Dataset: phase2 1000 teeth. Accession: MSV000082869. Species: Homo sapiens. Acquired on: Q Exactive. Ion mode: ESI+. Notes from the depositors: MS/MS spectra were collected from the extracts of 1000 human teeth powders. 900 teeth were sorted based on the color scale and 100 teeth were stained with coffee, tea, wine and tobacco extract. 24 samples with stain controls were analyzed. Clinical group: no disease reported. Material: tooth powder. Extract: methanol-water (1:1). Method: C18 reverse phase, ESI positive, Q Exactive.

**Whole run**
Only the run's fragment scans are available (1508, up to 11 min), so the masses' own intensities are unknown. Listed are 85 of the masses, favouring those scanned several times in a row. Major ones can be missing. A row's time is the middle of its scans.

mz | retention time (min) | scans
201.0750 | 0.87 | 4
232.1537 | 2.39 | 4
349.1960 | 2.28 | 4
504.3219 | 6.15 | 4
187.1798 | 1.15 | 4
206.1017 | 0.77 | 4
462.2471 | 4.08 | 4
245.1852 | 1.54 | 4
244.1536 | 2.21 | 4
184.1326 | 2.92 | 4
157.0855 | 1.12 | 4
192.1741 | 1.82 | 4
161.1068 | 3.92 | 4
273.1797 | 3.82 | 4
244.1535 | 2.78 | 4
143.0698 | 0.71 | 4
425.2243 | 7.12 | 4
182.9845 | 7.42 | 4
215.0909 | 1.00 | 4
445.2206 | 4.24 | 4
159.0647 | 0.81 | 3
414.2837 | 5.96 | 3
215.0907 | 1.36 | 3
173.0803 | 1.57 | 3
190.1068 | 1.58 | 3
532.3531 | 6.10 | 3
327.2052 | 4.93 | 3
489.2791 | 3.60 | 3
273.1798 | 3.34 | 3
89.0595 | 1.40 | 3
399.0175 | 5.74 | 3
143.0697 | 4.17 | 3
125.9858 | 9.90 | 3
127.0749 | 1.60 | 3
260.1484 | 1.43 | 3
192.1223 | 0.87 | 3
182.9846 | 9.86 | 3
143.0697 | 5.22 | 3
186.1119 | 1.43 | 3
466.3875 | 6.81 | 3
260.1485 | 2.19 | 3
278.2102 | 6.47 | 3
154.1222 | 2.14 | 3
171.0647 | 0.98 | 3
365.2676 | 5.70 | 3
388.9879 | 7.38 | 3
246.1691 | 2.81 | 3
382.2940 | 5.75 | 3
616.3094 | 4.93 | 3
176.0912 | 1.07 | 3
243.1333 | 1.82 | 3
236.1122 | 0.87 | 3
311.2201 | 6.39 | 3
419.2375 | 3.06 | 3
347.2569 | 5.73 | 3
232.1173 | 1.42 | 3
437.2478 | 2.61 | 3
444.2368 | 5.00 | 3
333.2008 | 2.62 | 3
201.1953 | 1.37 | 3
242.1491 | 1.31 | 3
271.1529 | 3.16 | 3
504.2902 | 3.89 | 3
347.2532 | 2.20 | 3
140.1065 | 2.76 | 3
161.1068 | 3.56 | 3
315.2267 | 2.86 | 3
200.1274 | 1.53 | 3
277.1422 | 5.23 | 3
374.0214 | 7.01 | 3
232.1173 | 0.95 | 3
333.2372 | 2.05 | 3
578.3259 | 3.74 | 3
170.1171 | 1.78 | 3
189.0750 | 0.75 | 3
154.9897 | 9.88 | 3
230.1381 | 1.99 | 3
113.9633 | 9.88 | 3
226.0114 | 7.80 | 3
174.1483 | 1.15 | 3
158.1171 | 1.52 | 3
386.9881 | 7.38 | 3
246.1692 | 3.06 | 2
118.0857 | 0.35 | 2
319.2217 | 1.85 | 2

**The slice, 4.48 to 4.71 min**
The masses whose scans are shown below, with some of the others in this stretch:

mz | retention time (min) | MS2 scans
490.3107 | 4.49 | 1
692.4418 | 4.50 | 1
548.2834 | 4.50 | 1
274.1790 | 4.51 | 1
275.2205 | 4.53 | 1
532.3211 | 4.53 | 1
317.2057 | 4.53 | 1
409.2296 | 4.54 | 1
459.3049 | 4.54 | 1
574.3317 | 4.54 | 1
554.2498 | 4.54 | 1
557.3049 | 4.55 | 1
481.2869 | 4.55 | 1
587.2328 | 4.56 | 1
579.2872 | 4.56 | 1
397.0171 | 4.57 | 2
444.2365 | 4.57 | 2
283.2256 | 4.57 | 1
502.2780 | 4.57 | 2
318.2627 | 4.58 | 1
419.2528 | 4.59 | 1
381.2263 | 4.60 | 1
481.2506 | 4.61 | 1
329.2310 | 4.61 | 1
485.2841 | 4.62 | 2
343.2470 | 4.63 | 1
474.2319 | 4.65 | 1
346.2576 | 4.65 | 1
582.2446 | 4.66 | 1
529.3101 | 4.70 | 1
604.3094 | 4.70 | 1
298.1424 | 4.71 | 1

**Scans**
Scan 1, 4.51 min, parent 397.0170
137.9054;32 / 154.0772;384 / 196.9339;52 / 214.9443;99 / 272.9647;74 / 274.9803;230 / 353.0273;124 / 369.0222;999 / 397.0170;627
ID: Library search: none. Formula candidates: C19H14BrN2O3+, score 0.26. Neutral losses: CO to 369.0222, CO2 to 353.0273.

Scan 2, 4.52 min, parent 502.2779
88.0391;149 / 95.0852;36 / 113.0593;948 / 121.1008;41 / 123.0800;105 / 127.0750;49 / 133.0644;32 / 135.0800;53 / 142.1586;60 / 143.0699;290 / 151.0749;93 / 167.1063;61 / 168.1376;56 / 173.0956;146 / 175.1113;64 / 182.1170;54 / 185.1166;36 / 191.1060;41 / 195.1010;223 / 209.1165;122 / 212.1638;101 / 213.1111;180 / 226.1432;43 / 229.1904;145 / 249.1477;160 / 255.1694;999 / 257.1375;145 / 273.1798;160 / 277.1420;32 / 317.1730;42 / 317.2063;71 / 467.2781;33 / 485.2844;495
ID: Ion C28H40NO7+, likely [M+NH4]+ of C28H36O7; structure open. Likely class: Benzene and substituted derivatives. A better scan would help confirm this.
Annotated peaks:
- 317.1730: C19H25O4+
- 257.1375: C13H21O5+
- 249.1477: C15H21O3+
- 226.1432: C12H20NO3+
- 213.1111: C11H17O4+
- 212.1638: C12H22NO2+
- 209.1165: C12H17O3+
- 195.1010: C11H15O3+
- 191.1060: C12H15O2+
- 182.1170: C10H16NO2+
- 175.1113: C12H15O+
- 173.0956: C12H13O+
- 168.1376: C10H18NO+
- 167.1063: C10H15O2+
- 151.0749: C9H11O2+
- 143.0699: C7H11O3+
- 135.0800: C9H11O+
- 127.0750: C7H11O2+
- 123.0800: C8H11O+
- 121.1008: C9H13+
- 113.0593: C6H9O2+

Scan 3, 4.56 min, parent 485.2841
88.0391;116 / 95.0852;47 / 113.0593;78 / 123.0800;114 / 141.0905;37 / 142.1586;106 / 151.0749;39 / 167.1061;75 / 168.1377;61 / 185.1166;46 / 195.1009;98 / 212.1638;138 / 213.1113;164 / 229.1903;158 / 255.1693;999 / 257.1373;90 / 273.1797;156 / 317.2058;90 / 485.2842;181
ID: Tentative composition C24H41N2O8+.
Annotated peaks:
- 485.2842: C24H41N2O8+ (precursor)
- 317.2058: C15H29N2O5+
- 273.1797: C13H25N2O4+
- 257.1373: C13H21O5+
- 255.1693: C13H23N2O3+
- 229.1903: C12H25N2O2+
- 213.1113: C11H17O4+
- 212.1638: C12H22NO2+
- 195.1009: C11H15O3+
- 185.1166: C10H17O3+
- 168.1377: C10H18NO+
- 167.1061: C10H15O2+
- 142.1586: C9H20N+
- 123.0800: C8H11O+
- 113.0593: C6H9O2+
- 95.0852: C7H11+
- 88.0391: C3H6NO2+

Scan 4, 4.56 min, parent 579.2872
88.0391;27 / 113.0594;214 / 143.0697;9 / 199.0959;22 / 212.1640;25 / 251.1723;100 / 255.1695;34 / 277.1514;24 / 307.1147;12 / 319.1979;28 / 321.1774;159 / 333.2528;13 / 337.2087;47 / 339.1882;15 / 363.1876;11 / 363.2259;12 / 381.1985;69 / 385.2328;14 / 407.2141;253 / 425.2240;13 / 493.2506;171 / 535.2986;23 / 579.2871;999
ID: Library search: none. Formula: undetermined. Low-mass fragments fit 113.0594 C6H9O2+, 88.0391 C3H6NO2+.

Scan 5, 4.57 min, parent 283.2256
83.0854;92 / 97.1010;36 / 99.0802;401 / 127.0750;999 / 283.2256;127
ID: Composition C17H31O3+; not identified further.
Annotated peaks:
- 283.2256: C17H31O3+ (precursor)
- 127.0750: C7H11O2+
- 99.0802: C6H11O+
- 83.0854: C6H11+

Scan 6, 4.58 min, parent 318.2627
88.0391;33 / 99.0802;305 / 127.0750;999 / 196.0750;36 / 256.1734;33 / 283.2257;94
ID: Tentative composition C17H36NO4+.
Annotated peaks:
- 283.2257: C17H31O3+
- 127.0750: C7H11O2+
- 99.0802: C6H11O+

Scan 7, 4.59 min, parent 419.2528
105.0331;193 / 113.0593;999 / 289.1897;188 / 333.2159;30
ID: Tentative composition C23H35N2O5+.
Candidates for C23H34N2O5 [M+H]+, with the chance of each:
- 0.20 CCCCOC(=O)CCN1CCC(C(=O)OC)(N(C(=O)CC)c2ccccc2)CC1
- 0.80 something else
Annotated peaks:
- 289.1897: C17H25N2O2+
- 113.0593: C6H9O2+
- 105.0331: C7H5O+

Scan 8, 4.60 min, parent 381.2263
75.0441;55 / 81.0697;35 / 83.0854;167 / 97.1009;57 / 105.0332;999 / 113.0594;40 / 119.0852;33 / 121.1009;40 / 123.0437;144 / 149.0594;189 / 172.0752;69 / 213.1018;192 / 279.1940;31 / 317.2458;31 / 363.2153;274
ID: The ion is best explained as C21H33O6+.
Annotated peaks:
- 363.2153: C21H31O5+
- 149.0594: C9H9O2+
- 123.0437: C7H7O2+
- 105.0332: C7H5O+
- 97.1009: C7H13+
- 83.0854: C6H11+
- 75.0441: C3H7O2+

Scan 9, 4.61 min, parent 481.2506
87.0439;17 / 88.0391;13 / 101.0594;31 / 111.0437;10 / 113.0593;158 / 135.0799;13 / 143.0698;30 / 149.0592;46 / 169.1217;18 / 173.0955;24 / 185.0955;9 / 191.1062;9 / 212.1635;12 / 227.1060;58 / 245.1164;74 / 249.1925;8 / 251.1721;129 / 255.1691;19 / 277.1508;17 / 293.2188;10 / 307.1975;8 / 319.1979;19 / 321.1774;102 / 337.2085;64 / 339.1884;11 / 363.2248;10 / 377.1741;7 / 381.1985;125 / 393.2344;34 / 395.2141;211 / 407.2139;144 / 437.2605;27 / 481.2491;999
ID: Ion C22H38N2NaO8+, likely [M+Na]+ of C22H38N2O8; structure open. Likely class: Carboxylic acids and derivatives.
Annotated peaks:
- 481.2491: C22H38N2NaO8+ (precursor)
- 437.2605: C21H38N2NaO6+
- 407.2139: C19H32N2NaO6+
- 395.2141: C18H32N2NaO6+
- 393.2344: C19H34N2NaO5+
- 381.1985: C17H30N2NaO6+
- 363.2248: C18H32N2NaO4+
- 339.1884: C15H28N2NaO5+
- 337.2085: C16H30N2NaO4+
- 321.1774: C15H26N2NaO4+
- 319.1979: C16H28N2NaO3+
- 293.2188: C15H30N2NaO2+
- 277.1508: C13H22N2NaO3+
- 255.1691: C13H23N2O3+
- 251.1721: C12H24N2NaO2+
- 245.1164: C15H17O3+
- 227.1060: C15H15O2+
- 212.1635: C12H22NO2+
- 191.1062: C12H15O2+
- 185.0955: C13H13O+
- 173.0955: C12H13O+
- 169.1217: C10H17O2+
- 149.0592: C9H9O2+
- 143.0698: C7H11O3+
- 135.0799: C9H11O+
- 113.0593: C6H9O2+
- 111.0437: C6H7O2+
- 101.0594: C5H9O2+
- 88.0391: C3H6NO2+
- 87.0439: C4H7O2+

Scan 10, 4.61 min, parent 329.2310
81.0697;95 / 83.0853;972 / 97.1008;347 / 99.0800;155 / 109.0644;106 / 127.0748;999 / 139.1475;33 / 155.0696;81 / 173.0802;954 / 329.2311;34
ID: Composition C18H33O5+; not identified further.
Annotated peaks:
- 329.2311: C18H33O5+ (precursor)
- 173.0802: C8H13O4+
- 155.0696: C8H11O3+
- 127.0748: C7H11O2+
- 109.0644: C7H9O+
- 99.0800: C6H11O+
- 97.1008: C7H13+
- 83.0853: C6H11+
- 81.0697: C6H9+

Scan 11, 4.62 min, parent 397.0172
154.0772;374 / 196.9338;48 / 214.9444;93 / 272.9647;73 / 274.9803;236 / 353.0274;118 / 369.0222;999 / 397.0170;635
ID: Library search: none. Formula: undetermined. Neutral losses: CO to 369.0222, CO2 to 353.0274.

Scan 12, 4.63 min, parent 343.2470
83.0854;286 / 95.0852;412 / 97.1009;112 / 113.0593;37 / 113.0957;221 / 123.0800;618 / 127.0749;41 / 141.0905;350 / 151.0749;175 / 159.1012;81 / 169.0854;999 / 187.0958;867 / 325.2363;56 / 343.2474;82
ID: Tentative composition C19H35O5+.
Candidates for C19H34O5 [M+H]+, with the chance of each:
- 0.08 CC(=O)C(C)C(C)(O)C(=O)OCCOC1CC(C)CCC1C(C)C
- 0.03 CC=CCC(C)C(OC)C(C)C(O)CC1OC(=O)CC(O)C1CC (in silico)
- 0.89 something else
Annotated peaks:
- 343.2474: C19H35O5+ (precursor)
- 325.2363: C19H33O4+
- 187.0958: C9H15O4+
- 169.0854: C9H13O3+
- 159.1012: C8H15O3+
- 151.0749: C9H11O2+
- 141.0905: C8H13O2+
- 127.0749: C7H11O2+
- 123.0800: C8H11O+
- 113.0957: C7H13O+
- 97.1009: C7H13+
- 95.0852: C7H11+
- 83.0854: C6H11+

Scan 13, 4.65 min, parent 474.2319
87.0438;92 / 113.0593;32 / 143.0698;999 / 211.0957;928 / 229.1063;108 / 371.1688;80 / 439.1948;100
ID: Ion C22H36NO10+, likely [M+NH4]+ of C22H32O10; structure open. Likely class: Carboxylic acids and derivatives.
Candidates for C22H32O10 [M+NH4]+, with the chance of each:
- 0.17 C=C(C)C(=O)OCC(O)COC(=O)C1CCCCC1C(=O)OCC(O)COC(=O)C(=C)C
- 0.12 C=C(C)C(=O)OCC(O)COC(=O)C1CCC(C(=O)OCC(O)COC(=O)C(=C)C)CC1
- 0.09 C=C(C)C(=O)OCC(O)COC(=O)C(=C)CC(C)(C)C(=O)OCC(O)COC(=O)C(=C)C
- 0.62 something else
Annotated peaks:
- 439.1948: C22H31O9+
- 371.1688: C18H27O8+
- 229.1063: C11H17O5+
- 211.0957: C11H15O4+
- 143.0698: C7H11O3+
- 87.0438: C4H7O2+

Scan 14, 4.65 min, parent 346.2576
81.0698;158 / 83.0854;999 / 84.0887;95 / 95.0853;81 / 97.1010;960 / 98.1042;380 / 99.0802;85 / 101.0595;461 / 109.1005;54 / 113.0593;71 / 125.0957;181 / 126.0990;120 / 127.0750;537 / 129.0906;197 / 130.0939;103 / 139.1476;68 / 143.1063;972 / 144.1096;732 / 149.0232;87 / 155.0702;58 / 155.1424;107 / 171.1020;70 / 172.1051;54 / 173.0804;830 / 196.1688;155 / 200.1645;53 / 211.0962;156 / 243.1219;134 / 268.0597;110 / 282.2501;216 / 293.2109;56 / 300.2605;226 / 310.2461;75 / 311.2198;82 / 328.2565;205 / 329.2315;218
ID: Composition C18H36NO5+; not identified further.
Annotated peaks:
- 329.2315: C18H33O5+
- 311.2198: C18H31O4+
- 293.2109: C18H29O3+
- 200.1645: C11H22NO2+
- 196.1688: C12H22NO+
- 173.0804: C8H13O4+
- 171.1020: C9H15O3+
- 155.1424: C10H19O+
- 155.0702: C8H11O3+
- 143.1063: C8H15O2+
- 139.1476: C10H19+
- 129.0906: C7H13O2+
- 127.0750: C7H11O2+
- 125.0957: C8H13O+
- 113.0593: C6H9O2+
- 109.1005: C8H13+
- 101.0595: C5H9O2+
- 99.0802: C6H11O+
- 97.1010: C7H13+
- 95.0853: C7H11+
- 83.0854: C6H11+
- 81.0698: C6H9+

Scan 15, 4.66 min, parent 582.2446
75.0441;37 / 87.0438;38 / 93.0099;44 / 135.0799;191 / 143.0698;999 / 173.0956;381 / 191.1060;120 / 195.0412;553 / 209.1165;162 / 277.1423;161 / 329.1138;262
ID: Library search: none. Formula candidates: C28H41NO10P+, score 0.17. Low-mass fragments fit 143.0698 C7H11O3+, 135.0799 C9H11O+.

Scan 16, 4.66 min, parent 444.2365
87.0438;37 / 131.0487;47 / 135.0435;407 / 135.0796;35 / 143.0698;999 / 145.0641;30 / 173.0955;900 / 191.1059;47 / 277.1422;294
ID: Composition C25H34NO6+; not identified further. Likely class: Benzene and substituted derivatives.
Annotated peaks:
- 277.1422: C16H21O4+
- 191.1059: C12H15O2+
- 173.0955: C12H13O+
- 143.0698: C7H11O3+
- 135.0435: C8H7O2+
- 131.0487: C9H7O+

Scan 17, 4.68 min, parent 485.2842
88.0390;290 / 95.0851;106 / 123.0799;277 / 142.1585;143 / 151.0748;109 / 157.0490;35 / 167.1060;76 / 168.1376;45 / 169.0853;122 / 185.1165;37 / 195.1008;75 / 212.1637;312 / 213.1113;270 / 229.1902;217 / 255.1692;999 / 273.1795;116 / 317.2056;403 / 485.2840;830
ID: Tentative composition C24H41N2O8+.
Annotated peaks:
- 485.2840: C24H41N2O8+ (precursor)
- 317.2056: C15H29N2O5+
- 273.1795: C13H25N2O4+
- 255.1692: C13H23N2O3+
- 229.1902: C12H25N2O2+
- 213.1113: C11H17O4+
- 212.1637: C12H22NO2+
- 195.1008: C11H15O3+
- 169.0853: C9H13O3+
- 168.1376: C10H18NO+
- 167.1060: C10H15O2+
- 151.0748: C9H11O2+
- 142.1585: C9H20N+
- 123.0799: C8H11O+
- 95.0851: C7H11+
- 88.0390: C3H6NO2+

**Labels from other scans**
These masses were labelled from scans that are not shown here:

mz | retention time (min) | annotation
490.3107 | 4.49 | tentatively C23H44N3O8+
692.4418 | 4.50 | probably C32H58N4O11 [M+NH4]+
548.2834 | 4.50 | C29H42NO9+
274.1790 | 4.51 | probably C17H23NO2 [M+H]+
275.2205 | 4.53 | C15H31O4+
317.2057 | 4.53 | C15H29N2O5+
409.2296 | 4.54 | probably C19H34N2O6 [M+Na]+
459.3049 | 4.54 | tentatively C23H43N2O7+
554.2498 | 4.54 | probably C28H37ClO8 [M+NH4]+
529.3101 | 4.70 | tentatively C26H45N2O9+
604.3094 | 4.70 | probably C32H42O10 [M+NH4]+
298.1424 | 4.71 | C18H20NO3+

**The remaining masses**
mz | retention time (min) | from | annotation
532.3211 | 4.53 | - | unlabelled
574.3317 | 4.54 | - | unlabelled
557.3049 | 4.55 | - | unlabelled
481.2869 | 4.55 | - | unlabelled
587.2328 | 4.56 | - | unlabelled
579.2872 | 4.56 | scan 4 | unlabelled
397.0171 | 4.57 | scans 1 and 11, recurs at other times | unlabelled (perhaps background, or a peak's tail)
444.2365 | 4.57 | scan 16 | C25H34NO6+
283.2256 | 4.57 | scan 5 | C17H31O3+
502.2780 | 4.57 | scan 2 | probably C28H36O7 [M+NH4]+
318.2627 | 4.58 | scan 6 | tentatively C17H36NO4+
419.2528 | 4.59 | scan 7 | tentatively C23H35N2O5+
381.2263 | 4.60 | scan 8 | C21H33O6+
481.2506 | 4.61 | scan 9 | probably C22H38N2O8 [M+Na]+
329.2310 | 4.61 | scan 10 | C18H33O5+
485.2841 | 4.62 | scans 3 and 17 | tentatively C24H41N2O8+
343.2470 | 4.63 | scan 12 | tentatively C19H35O5+
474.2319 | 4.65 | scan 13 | probably C22H32O10 [M+NH4]+
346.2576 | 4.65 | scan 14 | C18H36NO5+
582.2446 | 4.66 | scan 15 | unlabelled